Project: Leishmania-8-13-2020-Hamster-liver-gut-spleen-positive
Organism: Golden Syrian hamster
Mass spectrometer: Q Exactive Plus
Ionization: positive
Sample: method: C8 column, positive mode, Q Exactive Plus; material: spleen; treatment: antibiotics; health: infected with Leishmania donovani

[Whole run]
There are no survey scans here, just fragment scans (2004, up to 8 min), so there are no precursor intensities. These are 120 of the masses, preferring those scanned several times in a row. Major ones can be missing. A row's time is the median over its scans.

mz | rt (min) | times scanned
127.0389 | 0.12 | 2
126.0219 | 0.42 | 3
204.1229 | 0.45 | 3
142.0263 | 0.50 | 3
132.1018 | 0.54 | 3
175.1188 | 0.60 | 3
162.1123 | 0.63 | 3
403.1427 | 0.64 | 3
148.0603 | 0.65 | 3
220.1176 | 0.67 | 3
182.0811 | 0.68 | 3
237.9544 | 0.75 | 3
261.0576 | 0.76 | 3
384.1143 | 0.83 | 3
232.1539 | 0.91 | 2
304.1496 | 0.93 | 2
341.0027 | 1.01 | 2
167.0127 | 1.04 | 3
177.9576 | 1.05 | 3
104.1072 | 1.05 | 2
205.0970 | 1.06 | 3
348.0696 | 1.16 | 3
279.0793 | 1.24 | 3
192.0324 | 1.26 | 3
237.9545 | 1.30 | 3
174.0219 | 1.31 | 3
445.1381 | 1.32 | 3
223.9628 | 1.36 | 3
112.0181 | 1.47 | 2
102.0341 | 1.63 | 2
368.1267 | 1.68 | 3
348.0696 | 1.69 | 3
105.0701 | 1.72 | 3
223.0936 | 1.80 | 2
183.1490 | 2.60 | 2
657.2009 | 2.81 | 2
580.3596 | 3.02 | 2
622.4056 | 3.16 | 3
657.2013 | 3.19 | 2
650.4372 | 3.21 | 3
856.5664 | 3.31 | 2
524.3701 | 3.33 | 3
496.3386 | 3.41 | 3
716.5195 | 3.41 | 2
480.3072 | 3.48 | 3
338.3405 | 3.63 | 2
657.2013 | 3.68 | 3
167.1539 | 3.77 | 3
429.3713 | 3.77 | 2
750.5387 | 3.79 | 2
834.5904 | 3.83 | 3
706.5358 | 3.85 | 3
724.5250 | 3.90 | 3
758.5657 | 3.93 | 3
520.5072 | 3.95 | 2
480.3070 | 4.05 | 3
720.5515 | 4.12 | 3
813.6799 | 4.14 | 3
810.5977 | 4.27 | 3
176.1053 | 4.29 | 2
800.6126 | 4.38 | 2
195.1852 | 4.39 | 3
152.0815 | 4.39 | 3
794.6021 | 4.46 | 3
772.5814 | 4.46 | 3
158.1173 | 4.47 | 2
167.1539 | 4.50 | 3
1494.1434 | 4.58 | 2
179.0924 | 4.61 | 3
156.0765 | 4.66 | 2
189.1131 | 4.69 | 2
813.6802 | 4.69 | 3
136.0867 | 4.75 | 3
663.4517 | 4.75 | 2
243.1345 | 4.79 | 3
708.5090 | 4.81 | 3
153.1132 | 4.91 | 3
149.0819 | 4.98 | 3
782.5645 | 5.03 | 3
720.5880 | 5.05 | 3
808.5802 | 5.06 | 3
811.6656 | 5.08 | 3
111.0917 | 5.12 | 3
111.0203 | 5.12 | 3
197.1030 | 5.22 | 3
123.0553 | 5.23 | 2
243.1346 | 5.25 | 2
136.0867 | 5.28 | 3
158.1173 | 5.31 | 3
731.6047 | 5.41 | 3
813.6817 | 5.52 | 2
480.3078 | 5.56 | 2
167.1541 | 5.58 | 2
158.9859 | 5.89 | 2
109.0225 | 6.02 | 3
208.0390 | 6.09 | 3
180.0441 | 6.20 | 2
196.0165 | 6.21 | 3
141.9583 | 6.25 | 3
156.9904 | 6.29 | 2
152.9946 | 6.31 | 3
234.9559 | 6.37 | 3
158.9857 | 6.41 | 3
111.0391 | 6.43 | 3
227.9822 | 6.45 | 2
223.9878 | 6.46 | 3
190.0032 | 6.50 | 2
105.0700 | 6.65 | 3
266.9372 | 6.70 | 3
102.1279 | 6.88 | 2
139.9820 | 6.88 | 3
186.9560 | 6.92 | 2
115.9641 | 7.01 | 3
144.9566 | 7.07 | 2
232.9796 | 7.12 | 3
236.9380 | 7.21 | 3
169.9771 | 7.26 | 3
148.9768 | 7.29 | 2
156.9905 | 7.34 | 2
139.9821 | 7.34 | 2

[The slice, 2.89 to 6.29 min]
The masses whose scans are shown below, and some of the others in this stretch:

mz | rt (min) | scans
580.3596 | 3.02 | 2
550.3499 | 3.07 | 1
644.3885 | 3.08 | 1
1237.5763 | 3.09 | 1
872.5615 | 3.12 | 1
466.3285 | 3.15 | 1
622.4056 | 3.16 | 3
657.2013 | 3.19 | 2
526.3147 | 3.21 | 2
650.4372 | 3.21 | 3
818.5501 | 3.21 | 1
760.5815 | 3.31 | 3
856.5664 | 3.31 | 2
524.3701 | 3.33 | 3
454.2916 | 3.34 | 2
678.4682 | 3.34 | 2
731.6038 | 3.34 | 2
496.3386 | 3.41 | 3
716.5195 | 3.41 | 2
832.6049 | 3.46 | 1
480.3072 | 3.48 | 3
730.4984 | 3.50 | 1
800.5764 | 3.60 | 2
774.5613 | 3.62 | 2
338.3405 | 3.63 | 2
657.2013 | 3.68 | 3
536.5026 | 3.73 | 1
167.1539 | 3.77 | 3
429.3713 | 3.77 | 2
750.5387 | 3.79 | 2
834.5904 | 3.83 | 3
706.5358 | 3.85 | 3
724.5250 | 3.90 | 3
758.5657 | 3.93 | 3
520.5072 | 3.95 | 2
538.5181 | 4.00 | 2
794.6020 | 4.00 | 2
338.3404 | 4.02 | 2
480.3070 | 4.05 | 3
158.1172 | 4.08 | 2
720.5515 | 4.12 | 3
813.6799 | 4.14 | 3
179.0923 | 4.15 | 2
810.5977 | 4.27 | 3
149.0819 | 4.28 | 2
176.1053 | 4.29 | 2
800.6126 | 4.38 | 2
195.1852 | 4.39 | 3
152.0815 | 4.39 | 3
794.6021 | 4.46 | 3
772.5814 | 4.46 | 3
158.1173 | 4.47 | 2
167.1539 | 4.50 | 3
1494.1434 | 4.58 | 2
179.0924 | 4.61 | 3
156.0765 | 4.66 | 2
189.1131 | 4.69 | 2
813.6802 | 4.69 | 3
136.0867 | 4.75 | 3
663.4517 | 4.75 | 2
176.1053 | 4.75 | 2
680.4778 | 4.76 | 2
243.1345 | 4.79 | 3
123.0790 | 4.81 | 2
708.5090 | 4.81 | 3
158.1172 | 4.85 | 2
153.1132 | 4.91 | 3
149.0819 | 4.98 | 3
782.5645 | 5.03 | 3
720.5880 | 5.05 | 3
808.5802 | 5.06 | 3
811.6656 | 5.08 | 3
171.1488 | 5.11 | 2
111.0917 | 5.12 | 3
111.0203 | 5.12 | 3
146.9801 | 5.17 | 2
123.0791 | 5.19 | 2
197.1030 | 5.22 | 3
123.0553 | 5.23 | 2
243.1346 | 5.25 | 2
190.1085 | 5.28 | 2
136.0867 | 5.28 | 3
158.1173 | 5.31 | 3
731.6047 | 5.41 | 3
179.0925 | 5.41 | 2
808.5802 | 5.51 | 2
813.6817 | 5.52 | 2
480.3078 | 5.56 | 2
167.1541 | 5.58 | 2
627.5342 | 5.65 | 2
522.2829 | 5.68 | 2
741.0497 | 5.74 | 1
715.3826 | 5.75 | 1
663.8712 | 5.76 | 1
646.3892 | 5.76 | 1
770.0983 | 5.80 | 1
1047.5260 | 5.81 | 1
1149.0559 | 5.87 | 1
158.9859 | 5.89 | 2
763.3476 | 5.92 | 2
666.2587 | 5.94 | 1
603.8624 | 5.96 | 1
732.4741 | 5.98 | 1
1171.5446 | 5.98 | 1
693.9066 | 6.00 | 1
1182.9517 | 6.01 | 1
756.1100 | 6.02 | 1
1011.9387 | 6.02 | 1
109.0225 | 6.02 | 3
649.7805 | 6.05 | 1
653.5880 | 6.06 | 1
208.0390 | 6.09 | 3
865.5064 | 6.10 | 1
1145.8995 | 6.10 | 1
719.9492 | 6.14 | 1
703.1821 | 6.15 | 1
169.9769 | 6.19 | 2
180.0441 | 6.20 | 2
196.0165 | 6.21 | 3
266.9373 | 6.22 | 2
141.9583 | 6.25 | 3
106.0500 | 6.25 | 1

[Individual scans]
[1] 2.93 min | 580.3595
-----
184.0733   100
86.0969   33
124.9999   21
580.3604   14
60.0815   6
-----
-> Likely formula C28H54NO9P ([M+H]+, ion C28H55NO9P+). Likely class: Glycerophospholipids.
Peak formulas, by exact mass:
580.3604 C28H55NO9P+ precursor
184.0733 C5H15NO4P+
124.9999 C2H6O4P+
86.0969 C5H12N+
60.0815 C3H10N+

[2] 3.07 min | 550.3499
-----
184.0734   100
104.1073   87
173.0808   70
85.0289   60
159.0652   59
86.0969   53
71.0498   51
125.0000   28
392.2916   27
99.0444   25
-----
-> Likely formula C27H52NO8P ([M+H]+, ion C27H53NO8P+). Likely class: Glycerophospholipids.
Peak formulas, by exact mass:
392.2916 C20H43NO4P+
184.0734 C5H15NO4P+
173.0808 C8H13O4+
159.0652 C7H11O4+
125.0000 C2H6O4P+
104.1073 C5H14NO+
99.0444 C5H7O2+
86.0969 C5H12N+
85.0289 C4H5O2+
71.0498 C4H7O+

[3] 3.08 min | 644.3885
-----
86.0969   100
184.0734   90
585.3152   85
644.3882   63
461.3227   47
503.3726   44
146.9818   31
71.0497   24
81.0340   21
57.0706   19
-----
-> Ion formula probably C31H60NNaO9P+. This ion alone may not settle the call.
Peak formulas, by exact mass:
644.3882 C31H60NNaO9P+ precursor
585.3152 C28H51NaO9P+
503.3726 C29H52NaO5+
461.3227 C26H46NaO5+
146.9818 C2H5NaO4P+
86.0969 C5H12N+
81.0340 C5H5O+
71.0497 C4H7O+
57.0706 C4H9+

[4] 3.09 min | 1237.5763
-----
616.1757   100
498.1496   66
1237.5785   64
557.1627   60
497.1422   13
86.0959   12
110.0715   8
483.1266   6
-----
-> Small ions: 110.0715 C5H8N3+, 86.0959 C5H12N+.

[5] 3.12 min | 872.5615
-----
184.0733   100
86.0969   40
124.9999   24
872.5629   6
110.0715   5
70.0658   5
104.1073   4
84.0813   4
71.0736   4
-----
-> Small ions: 110.0715 C5H8N3+, 86.0969 C5H12N+.

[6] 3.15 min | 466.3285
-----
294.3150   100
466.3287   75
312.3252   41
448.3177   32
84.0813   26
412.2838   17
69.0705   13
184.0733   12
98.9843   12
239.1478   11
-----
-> Likely formula C23H48NO6P ([M+H]+, ion C23H49NO6P+). Likely class: Glycerophospholipids.
Peak formulas, by exact mass:
466.3287 C23H49NO6P+ precursor
448.3177 C23H47NO5P+
412.2838 C19H43NO6P+
294.3150 C20H40N+
184.0733 C5H15NO4P+
98.9843 H4O4P+
84.0813 C5H10N+
69.0705 C5H9+

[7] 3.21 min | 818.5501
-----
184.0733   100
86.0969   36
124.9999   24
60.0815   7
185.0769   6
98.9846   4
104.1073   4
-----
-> Small ions: 86.0969 C5H12N+, 60.0815 C3H10N+.

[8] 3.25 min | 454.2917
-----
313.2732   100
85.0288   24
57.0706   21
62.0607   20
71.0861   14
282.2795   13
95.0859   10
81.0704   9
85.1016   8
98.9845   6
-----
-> LPE 16:0, C21H44NO7P, [M+H]+; lysophosphatidylethanolamine by its class-specific fragments.
Peak formulas, by exact mass:
313.2732 C19H37O3+
282.2795 C18H36NO+
98.9845 H4O4P+
95.0859 C7H11+
85.1016 C6H13+
85.0288 C4H5O2+
81.0704 C6H9+
71.0861 C5H11+
62.0607 C2H8NO+
57.0706 C4H9+

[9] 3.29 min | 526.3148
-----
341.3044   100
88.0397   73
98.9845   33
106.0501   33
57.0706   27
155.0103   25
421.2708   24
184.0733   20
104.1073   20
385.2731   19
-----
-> Lipid LPS 18:0 (C24H48NO9P, [M+H]+); chains and positions are not fixed.
Peak formulas, by exact mass:
421.2708 C21H42O6P+
385.2731 C18H42O6P+
341.3044 C21H41O3+
184.0733 C5H15NO4P+
155.0103 C3H8O5P+
106.0501 C3H8NO3+
104.1073 C5H14NO+
98.9845 H4O4P+
88.0397 C3H6NO2+
57.0706 C4H9+

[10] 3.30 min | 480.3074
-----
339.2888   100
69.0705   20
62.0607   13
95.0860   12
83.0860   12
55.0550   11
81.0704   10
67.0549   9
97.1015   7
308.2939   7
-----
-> [M+H]+ of LPE 18:1, C23H46NO7P (rule-based lipid annotation).
Peak formulas, by exact mass:
339.2888 C21H39O3+
97.1015 C7H13+
95.0860 C7H11+
83.0860 C6H11+
81.0704 C6H9+
69.0705 C5H9+
67.0549 C5H7+
62.0607 C2H8NO+
55.0550 C4H7+

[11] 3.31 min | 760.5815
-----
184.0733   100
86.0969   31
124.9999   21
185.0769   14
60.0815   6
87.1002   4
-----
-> Fragments are those of a phosphatidylcholine. Mass fits PC 34:1, C42H82NO8P, as [M+H]+. Only the total of carbons and double bonds is known.
Peak formulas, by exact mass:
184.0733 C5H15NO4P+
124.9999 C2H6O4P+
86.0969 C5H12N+
60.0815 C3H10N+

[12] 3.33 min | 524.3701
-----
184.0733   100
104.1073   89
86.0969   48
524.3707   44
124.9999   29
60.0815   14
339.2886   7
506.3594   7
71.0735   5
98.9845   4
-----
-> Level 3: LPC 18:0 | C26H54NO7P | [M+H]+. Branching and the place of the chain on the backbone are not determined.
Peak formulas, by exact mass:
524.3707 C26H55NO7P+ precursor
506.3594 C26H53NO6P+
339.2886 C21H39O3+
184.0733 C5H15NO4P+
124.9999 C2H6O4P+
104.1073 C5H14NO+
98.9845 H4O4P+
86.0969 C5H12N+
60.0815 C3H10N+

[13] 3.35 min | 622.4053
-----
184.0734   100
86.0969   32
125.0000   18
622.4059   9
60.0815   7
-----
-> Likely formula C31H61NO9P ([M]+, ion C31H61NO9P+). Likely class: Glycerophospholipids.
Peak formulas, by exact mass:
622.4059 C31H61NO9P+ precursor
184.0734 C5H15NO4P+
125.0000 C2H6O4P+
86.0969 C5H12N+
60.0815 C3H10N+

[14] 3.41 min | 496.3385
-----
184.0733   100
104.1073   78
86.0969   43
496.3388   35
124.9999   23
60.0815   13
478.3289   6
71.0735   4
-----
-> Fragments are those of a lysophosphatidylcholine. Mass fits LPC 16:0, C24H50NO7P, as [M+H]+.
Peak formulas, by exact mass:
496.3388 C24H51NO7P+ precursor
478.3289 C24H49NO6P+
184.0733 C5H15NO4P+
124.9999 C2H6O4P+
104.1073 C5H14NO+
86.0969 C5H12N+
60.0815 C3H10N+

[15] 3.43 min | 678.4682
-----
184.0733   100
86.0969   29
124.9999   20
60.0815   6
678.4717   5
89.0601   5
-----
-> Composition C35H69NO9P+; not identified further. Likely class: Glycerophospholipids.
Peak formulas, by exact mass:
678.4717 C35H69NO9P+ precursor
184.0733 C5H15NO4P+
124.9999 C2H6O4P+
86.0969 C5H12N+
60.0815 C3H10N+

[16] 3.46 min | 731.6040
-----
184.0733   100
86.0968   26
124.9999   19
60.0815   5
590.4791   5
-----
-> Lipid: SM 36:1;O2 (C41H83N2O6P, [M+H]+).
Peak formulas, by exact mass:
184.0733 C5H15NO4P+
124.9999 C2H6O4P+
86.0968 C5H12N+
60.0815 C3H10N+

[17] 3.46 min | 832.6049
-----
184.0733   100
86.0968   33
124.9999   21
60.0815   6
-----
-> Small ions: 86.0968 C5H12N+, 60.0815 C3H10N+.

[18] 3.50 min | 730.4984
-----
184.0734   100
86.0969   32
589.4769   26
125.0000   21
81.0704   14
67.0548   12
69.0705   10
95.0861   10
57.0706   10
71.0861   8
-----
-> Formula candidates: C39H73NO9P+ 0.63; C41H68N3O8+ 0.12. If right, neutral C39H72NO9P, [M+H]+. Under C39H73NO9P+: peaks explained: 589.4769 C37H66O3P+, 184.0734 C5H15NO4P+, 125.0000 C2H6O4P+, 95.0861 C7H11+, 86.0969 C5H12N+, 81.0704 C6H9+, 71.0861 C5H11+, 69.0705 C5H9+, 67.0548 C5H7+, 57.0706 C4H9+.

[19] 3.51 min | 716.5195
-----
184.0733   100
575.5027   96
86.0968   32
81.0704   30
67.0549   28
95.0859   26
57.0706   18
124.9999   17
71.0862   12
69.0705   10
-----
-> Composition C39H75NO8P+; not identified further. Likely class: Glycerophospholipids.
Peak formulas, by exact mass:
575.5027 C37H67O4+
184.0733 C5H15NO4P+
124.9999 C2H6O4P+
95.0859 C7H11+
86.0968 C5H12N+
81.0704 C6H9+
71.0862 C5H11+
69.0705 C5H9+
67.0549 C5H7+
57.0706 C4H9+

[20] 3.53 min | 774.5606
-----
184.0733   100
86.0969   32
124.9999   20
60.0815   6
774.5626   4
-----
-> Composition C42H81NO9P+; not identified further. Likely class: Glycerophospholipids.
Peak formulas, by exact mass:
774.5626 C42H81NO9P+ precursor
184.0733 C5H15NO4P+
124.9999 C2H6O4P+
86.0969 C5H12N+
60.0815 C3H10N+

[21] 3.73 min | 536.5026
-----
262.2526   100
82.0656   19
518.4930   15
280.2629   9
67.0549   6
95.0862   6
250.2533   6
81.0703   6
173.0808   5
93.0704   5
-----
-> A weak lead: Cer 34:2;O2, C34H65NO3, [M+H]+.
Peak formulas, by exact mass:
518.4930 C34H64NO2+
280.2629 C18H34NO+
262.2526 C18H32N+
250.2533 C17H32N+
95.0862 C7H11+
93.0704 C7H9+
82.0656 C5H8N+
81.0703 C6H9+
67.0549 C5H7+

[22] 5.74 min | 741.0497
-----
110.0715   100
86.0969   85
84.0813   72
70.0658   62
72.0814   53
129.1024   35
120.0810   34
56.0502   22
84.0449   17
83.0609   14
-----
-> Small ions: 120.0810 C8H10N+, 110.0715 C5H8N3+, 86.0969 C5H12N+, 84.0813 C5H10N+, 84.0449 C4H6NO+, 83.0609 C4H7N2+, 72.0814 C4H10N+, 70.0658 C4H8N+, 56.0502 C3H6N+. Possible markers: 120.0810 (phenylalanine immonium), 110.0715 (histidine immonium), 84.0813 (lysine or pipecolate immonium).

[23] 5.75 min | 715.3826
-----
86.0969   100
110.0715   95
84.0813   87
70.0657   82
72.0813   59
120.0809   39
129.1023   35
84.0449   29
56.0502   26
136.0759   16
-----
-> Small ions: 120.0809 C8H10N+, 110.0715 C5H8N3+, 86.0969 C5H12N+, 84.0813 C5H10N+, 84.0449 C4H6NO+, 72.0813 C4H10N+, 70.0657 C4H8N+, 56.0502 C3H6N+. Possible markers: 120.0809 (phenylalanine immonium), 110.0715 (histidine immonium), 84.0813 (lysine or pipecolate immonium).

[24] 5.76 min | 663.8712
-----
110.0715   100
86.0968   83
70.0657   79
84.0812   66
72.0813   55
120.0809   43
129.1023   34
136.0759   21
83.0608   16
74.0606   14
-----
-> Small ions: 120.0809 C8H10N+, 110.0715 C5H8N3+, 86.0968 C5H12N+, 84.0812 C5H10N+, 83.0608 C4H7N2+, 74.0606 C3H8NO+, 72.0813 C4H10N+, 70.0657 C4H8N+. Possible markers: 120.0809 (phenylalanine immonium), 110.0715 (histidine immonium), 86.0968 (leucine or isoleucine immonium).

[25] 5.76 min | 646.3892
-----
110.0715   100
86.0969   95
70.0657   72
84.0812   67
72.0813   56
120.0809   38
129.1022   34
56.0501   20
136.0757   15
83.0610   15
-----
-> Small ions: 120.0809 C8H10N+, 110.0715 C5H8N3+, 86.0969 C5H12N+, 84.0812 C5H10N+, 83.0610 C4H7N2+, 72.0813 C4H10N+, 70.0657 C4H8N+, 56.0501 C3H6N+. Possible markers: 120.0809 (phenylalanine immonium), 110.0715 (histidine immonium), 84.0812 (lysine or pipecolate immonium).

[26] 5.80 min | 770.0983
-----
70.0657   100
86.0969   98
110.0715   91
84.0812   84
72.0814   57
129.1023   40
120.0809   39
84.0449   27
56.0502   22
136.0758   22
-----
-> Small ions: 120.0809 C8H10N+, 110.0715 C5H8N3+, 86.0969 C5H12N+, 84.0812 C5H10N+, 84.0449 C4H6NO+, 72.0814 C4H10N+, 70.0657 C4H8N+, 56.0502 C3H6N+. Possible markers: 120.0809 (phenylalanine immonium), 110.0715 (histidine immonium), 84.0812 (lysine or pipecolate immonium).

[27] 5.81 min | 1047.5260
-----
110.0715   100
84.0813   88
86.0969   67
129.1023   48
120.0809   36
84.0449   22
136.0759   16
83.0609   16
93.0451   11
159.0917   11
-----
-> Small ions: 159.0917 C10H11N2+, 120.0809 C8H10N+, 110.0715 C5H8N3+, 93.0451 C5H5N2+, 86.0969 C5H12N+, 84.0813 C5H10N+, 84.0449 C4H6NO+, 83.0609 C4H7N2+. Possible markers: 120.0809 (phenylalanine immonium), 110.0715 (histidine immonium), 84.0813 (lysine or pipecolate immonium).

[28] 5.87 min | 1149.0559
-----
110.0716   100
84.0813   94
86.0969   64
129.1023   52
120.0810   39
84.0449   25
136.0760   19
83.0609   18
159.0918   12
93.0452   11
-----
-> Small ions: 159.0918 C10H11N2+, 120.0810 C8H10N+, 110.0716 C5H8N3+, 93.0452 C5H5N2+, 86.0969 C5H12N+, 84.0813 C5H10N+, 84.0449 C4H6NO+, 83.0609 C4H7N2+. Possible markers: 120.0810 (phenylalanine immonium), 110.0716 (histidine immonium), 84.0813 (lysine or pipecolate immonium).

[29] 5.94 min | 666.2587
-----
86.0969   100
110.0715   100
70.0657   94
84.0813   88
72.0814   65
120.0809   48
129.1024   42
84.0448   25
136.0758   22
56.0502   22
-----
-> Small ions: 120.0809 C8H10N+, 110.0715 C5H8N3+, 86.0969 C5H12N+, 84.0813 C5H10N+, 84.0448 C4H6NO+, 72.0814 C4H10N+, 70.0657 C4H8N+, 56.0502 C3H6N+. Possible markers: 120.0809 (phenylalanine immonium), 110.0715 (histidine immonium), 86.0969 (leucine or isoleucine immonium).

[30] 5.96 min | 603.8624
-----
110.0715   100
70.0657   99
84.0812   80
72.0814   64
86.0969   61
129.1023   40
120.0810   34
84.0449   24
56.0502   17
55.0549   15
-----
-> Small ions: 120.0810 C8H10N+, 110.0715 C5H8N3+, 86.0969 C5H12N+, 84.0812 C5H10N+, 84.0449 C4H6NO+, 72.0814 C4H10N+, 70.0657 C4H8N+, 56.0502 C3H6N+, 55.0549 C4H7+. Possible markers: 120.0810 (phenylalanine immonium), 110.0715 (histidine immonium), 86.0969 (leucine or isoleucine immonium).

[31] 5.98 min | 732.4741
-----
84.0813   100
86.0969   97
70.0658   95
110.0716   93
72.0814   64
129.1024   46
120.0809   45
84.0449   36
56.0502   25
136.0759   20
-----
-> Small ions: 120.0809 C8H10N+, 110.0716 C5H8N3+, 86.0969 C5H12N+, 84.0813 C5H10N+, 84.0449 C4H6NO+, 72.0814 C4H10N+, 70.0658 C4H8N+, 56.0502 C3H6N+. Possible markers: 120.0809 (phenylalanine immonium), 110.0716 (histidine immonium), 84.0813 (lysine or pipecolate immonium).

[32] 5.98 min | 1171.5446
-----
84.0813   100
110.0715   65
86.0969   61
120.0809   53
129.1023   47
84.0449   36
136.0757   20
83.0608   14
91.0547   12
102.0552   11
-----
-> Small ions: 120.0809 C8H10N+, 110.0715 C5H8N3+, 102.0552 C4H8NO2+, 91.0547 C7H7+, 86.0969 C5H12N+, 84.0813 C5H10N+, 84.0449 C4H6NO+, 83.0608 C4H7N2+. Possible markers: 120.0809 (phenylalanine immonium), 110.0715 (histidine immonium), 86.0969 (leucine or isoleucine immonium).

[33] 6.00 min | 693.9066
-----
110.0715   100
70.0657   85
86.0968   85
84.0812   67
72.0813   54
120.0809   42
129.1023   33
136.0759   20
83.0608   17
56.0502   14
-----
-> Small ions: 120.0809 C8H10N+, 110.0715 C5H8N3+, 86.0968 C5H12N+, 84.0812 C5H10N+, 83.0608 C4H7N2+, 72.0813 C4H10N+, 70.0657 C4H8N+, 56.0502 C3H6N+. Possible markers: 120.0809 (phenylalanine immonium), 110.0715 (histidine immonium), 86.0968 (leucine or isoleucine immonium).

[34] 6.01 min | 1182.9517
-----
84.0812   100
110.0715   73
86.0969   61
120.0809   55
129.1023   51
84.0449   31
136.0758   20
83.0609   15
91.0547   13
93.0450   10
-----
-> Small ions: 120.0809 C8H10N+, 110.0715 C5H8N3+, 93.0450 C5H5N2+, 91.0547 C7H7+, 86.0969 C5H12N+, 84.0812 C5H10N+, 84.0449 C4H6NO+, 83.0609 C4H7N2+. Possible markers: 120.0809 (phenylalanine immonium), 110.0715 (histidine immonium), 86.0969 (leucine or isoleucine immonium).

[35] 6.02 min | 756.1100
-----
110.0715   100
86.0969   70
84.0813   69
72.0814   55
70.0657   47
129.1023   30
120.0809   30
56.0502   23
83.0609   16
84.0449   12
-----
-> Small ions: 120.0809 C8H10N+, 110.0715 C5H8N3+, 86.0969 C5H12N+, 84.0813 C5H10N+, 84.0449 C4H6NO+, 83.0609 C4H7N2+, 72.0814 C4H10N+, 70.0657 C4H8N+, 56.0502 C3H6N+. Possible markers: 120.0809 (phenylalanine immonium), 110.0715 (histidine immonium), 86.0969 (leucine or isoleucine immonium).

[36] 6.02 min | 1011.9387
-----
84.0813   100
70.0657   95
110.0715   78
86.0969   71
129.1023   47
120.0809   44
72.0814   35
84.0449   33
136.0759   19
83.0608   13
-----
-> Small ions: 120.0809 C8H10N+, 110.0715 C5H8N3+, 86.0969 C5H12N+, 84.0813 C5H10N+, 84.0449 C4H6NO+, 83.0608 C4H7N2+, 72.0814 C4H10N+, 70.0657 C4H8N+. Possible markers: 120.0809 (phenylalanine immonium), 110.0715 (histidine immonium), 86.0969 (leucine or isoleucine immonium).

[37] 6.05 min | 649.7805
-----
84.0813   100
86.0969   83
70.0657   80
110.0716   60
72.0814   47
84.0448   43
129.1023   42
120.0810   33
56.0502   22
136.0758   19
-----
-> Small ions: 120.0810 C8H10N+, 110.0716 C5H8N3+, 86.0969 C5H12N+, 84.0813 C5H10N+, 84.0448 C4H6NO+, 72.0814 C4H10N+, 70.0657 C4H8N+, 56.0502 C3H6N+. Possible markers: 120.0810 (phenylalanine immonium), 110.0716 (histidine immonium), 86.0969 (leucine or isoleucine immonium).

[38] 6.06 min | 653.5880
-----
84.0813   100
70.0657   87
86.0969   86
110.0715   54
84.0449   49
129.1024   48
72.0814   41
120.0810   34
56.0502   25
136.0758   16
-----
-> Small ions: 120.0810 C8H10N+, 110.0715 C5H8N3+, 86.0969 C5H12N+, 84.0813 C5H10N+, 84.0449 C4H6NO+, 72.0814 C4H10N+, 70.0657 C4H8N+, 56.0502 C3H6N+. Possible markers: 120.0810 (phenylalanine immonium), 110.0715 (histidine immonium), 86.0969 (leucine or isoleucine immonium).

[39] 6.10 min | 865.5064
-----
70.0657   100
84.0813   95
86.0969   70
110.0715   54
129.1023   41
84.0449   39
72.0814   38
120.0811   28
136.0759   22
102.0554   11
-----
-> Small ions: 120.0811 C8H10N+, 110.0715 C5H8N3+, 102.0554 C4H8NO2+, 86.0969 C5H12N+, 84.0813 C5H10N+, 84.0449 C4H6NO+, 72.0814 C4H10N+, 70.0657 C4H8N+. Possible markers: 120.0811 (phenylalanine immonium), 110.0715 (histidine immonium), 86.0969 (leucine or isoleucine immonium).

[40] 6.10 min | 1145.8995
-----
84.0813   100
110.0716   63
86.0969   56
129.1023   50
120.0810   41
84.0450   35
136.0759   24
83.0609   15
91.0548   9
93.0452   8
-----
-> Small ions: 120.0810 C8H10N+, 110.0716 C5H8N3+, 93.0452 C5H5N2+, 91.0548 C7H7+, 86.0969 C5H12N+, 84.0813 C5H10N+, 84.0450 C4H6NO+, 83.0609 C4H7N2+. Possible markers: 120.0810 (phenylalanine immonium), 110.0716 (histidine immonium), 86.0969 (leucine or isoleucine immonium).

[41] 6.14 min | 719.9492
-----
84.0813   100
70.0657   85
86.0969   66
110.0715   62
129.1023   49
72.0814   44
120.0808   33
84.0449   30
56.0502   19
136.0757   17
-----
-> Small ions: 120.0808 C8H10N+, 110.0715 C5H8N3+, 86.0969 C5H12N+, 84.0813 C5H10N+, 84.0449 C4H6NO+, 72.0814 C4H10N+, 70.0657 C4H8N+, 56.0502 C3H6N+. Possible markers: 120.0808 (phenylalanine immonium), 110.0715 (histidine immonium), 86.0969 (leucine or isoleucine immonium).

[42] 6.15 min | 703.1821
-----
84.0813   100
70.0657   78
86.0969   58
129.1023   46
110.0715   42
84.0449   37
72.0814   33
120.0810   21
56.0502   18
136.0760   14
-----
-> Small ions: 120.0810 C8H10N+, 110.0715 C5H8N3+, 86.0969 C5H12N+, 84.0813 C5H10N+, 84.0449 C4H6NO+, 72.0814 C4H10N+, 70.0657 C4H8N+, 56.0502 C3H6N+. Possible markers: 120.0810 (phenylalanine immonium), 110.0715 (histidine immonium), 84.0813 (lysine or pipecolate immonium).

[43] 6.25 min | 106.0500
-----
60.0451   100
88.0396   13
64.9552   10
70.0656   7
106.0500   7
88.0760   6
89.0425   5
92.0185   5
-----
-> [M+H]+ of C3H7NO3, probably SERINE, NC(CO)C(=O)O. Likely class: Carboxylic acids and derivatives.
Peak formulas, by exact mass:
106.0500 C3H8NO3+ precursor
88.0396 C3H6NO2+
60.0451 C2H6NO+
Candidates for C3H7NO3 [M+H]+, with the chance of each:
SERINE, NC(CO)C(=O)O, p=82%
something else, p=18%

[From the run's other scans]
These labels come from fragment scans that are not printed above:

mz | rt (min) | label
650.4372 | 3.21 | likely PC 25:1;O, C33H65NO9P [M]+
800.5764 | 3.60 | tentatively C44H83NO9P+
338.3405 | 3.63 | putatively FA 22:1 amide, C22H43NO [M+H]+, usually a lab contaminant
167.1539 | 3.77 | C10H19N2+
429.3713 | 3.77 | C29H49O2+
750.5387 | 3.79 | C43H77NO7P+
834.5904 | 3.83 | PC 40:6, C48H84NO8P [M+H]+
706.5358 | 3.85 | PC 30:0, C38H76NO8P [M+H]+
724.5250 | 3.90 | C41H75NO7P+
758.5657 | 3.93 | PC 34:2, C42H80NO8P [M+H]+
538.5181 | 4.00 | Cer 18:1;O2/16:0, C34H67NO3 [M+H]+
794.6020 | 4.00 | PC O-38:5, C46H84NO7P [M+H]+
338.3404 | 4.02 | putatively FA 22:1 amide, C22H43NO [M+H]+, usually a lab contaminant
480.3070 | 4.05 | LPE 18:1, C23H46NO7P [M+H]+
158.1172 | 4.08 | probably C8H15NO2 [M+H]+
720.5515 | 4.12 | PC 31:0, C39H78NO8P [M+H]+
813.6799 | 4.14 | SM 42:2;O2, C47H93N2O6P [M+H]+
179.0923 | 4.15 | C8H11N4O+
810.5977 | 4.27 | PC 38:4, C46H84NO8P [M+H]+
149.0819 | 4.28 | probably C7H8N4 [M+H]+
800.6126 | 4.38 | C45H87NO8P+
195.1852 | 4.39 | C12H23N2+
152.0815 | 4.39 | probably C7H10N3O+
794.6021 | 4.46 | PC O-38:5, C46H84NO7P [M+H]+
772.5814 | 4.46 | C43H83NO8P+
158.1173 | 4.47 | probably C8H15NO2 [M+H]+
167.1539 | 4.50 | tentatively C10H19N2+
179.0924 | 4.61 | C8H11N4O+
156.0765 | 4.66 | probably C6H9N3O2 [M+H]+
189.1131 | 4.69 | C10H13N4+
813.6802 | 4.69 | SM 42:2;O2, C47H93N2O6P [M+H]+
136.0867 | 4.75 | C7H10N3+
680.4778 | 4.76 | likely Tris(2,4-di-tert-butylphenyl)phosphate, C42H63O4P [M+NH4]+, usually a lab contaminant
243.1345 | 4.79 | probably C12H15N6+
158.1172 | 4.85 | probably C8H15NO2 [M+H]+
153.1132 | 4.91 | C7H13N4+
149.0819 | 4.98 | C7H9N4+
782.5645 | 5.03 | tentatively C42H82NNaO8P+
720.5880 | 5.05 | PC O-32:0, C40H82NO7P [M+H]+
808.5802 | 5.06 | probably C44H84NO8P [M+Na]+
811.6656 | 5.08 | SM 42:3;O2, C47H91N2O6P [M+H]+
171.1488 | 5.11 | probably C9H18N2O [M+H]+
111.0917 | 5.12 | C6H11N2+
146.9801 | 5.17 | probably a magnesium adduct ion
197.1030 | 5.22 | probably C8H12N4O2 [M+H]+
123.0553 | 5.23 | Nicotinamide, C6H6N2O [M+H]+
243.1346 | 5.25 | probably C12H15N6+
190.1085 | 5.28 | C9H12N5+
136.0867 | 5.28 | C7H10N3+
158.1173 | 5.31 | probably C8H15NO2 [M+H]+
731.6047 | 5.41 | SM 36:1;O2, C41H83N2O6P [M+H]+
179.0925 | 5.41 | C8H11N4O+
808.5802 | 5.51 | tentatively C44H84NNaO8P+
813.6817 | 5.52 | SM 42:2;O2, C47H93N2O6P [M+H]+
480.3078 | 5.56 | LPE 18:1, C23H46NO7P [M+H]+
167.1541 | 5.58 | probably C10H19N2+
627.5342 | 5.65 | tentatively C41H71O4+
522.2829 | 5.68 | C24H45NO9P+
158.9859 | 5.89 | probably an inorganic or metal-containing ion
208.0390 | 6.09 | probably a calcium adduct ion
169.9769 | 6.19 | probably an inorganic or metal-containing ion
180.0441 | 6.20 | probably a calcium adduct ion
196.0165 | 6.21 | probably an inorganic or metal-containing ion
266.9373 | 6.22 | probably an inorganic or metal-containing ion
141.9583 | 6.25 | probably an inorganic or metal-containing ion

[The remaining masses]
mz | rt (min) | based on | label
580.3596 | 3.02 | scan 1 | probably C28H54NO9P [M+H]+
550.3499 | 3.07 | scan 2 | probably C27H52NO8P [M+H]+
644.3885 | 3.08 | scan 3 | tentatively C31H60NNaO9P+
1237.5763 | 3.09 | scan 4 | unknown
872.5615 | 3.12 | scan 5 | unknown
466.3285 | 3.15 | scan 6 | probably C23H48NO6P [M+H]+
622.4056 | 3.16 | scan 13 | probably C31H61NO9P [M]+
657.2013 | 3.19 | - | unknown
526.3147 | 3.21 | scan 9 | LPS 18:0, C24H48NO9P [M+H]+
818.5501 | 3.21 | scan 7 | unknown
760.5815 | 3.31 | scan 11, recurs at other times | PC 34:1, C42H82NO8P [M+H]+ (perhaps background, or a peak's tail)
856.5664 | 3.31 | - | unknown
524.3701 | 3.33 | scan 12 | LPC 18:0, C26H54NO7P [M+H]+
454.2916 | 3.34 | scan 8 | LPE 16:0, C21H44NO7P [M+H]+
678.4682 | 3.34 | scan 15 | C35H69NO9P+
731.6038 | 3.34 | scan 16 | SM 36:1;O2, C41H83N2O6P [M+H]+
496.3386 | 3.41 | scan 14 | LPC 16:0, C24H50NO7P [M+H]+
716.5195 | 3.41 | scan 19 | C39H75NO8P+
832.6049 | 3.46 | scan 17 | unknown
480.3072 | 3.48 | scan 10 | LPE 18:1, C23H46NO7P [M+H]+
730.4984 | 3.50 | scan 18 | unknown
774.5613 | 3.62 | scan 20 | C42H81NO9P+
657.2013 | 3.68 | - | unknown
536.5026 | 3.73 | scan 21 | tentatively Cer 34:2;O2, C34H65NO3 [M+H]+
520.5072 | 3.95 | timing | probably [M+H-H2O]+ of the molecule that gives 538.5181 (Cer 18:1;O2/16:0)
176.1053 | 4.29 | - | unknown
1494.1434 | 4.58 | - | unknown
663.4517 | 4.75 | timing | probably [M+H]+ of the molecule that gives 680.4778 (likely Tris(2,4-di-tert-butylphenyl)phosphate), usually a lab contaminant
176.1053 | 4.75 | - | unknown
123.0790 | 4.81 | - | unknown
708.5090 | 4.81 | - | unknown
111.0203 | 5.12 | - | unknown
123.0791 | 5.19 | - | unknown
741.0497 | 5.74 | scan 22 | unknown
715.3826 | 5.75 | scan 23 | unknown
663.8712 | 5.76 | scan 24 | unknown
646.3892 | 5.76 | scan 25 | unknown
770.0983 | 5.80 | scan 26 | unknown
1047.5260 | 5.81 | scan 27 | unknown
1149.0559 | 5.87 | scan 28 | unknown
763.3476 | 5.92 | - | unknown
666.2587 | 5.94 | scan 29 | unknown
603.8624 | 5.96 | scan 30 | unknown
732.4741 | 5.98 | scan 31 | unknown
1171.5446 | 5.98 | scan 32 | unknown
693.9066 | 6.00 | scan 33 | unknown
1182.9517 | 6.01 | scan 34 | unknown
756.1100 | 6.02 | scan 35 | unknown
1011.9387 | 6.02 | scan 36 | unknown
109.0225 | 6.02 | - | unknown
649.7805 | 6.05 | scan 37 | unknown
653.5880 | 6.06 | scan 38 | unknown
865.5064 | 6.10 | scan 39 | unknown
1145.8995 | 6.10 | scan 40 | unknown
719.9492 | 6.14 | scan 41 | unknown
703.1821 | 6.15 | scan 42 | unknown
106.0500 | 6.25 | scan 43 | likely SERINE, C3H7NO3 [M+H]+

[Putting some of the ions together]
- At 4.00 min, 2 masses probably come from one molecule, Cer 18:1;O2/16:0 (C34H67NO3): 538.5181 [M+H]+ and 520.5072 [M+H-H2O]+.
- At 4.76 min, 2 masses probably come from one molecule, likely Tris(2,4-di-tert-butylphenyl)phosphate (C42H63O4P), usually a lab contaminant: 680.4778 [M+NH4]+ and 663.4517 [M+H]+.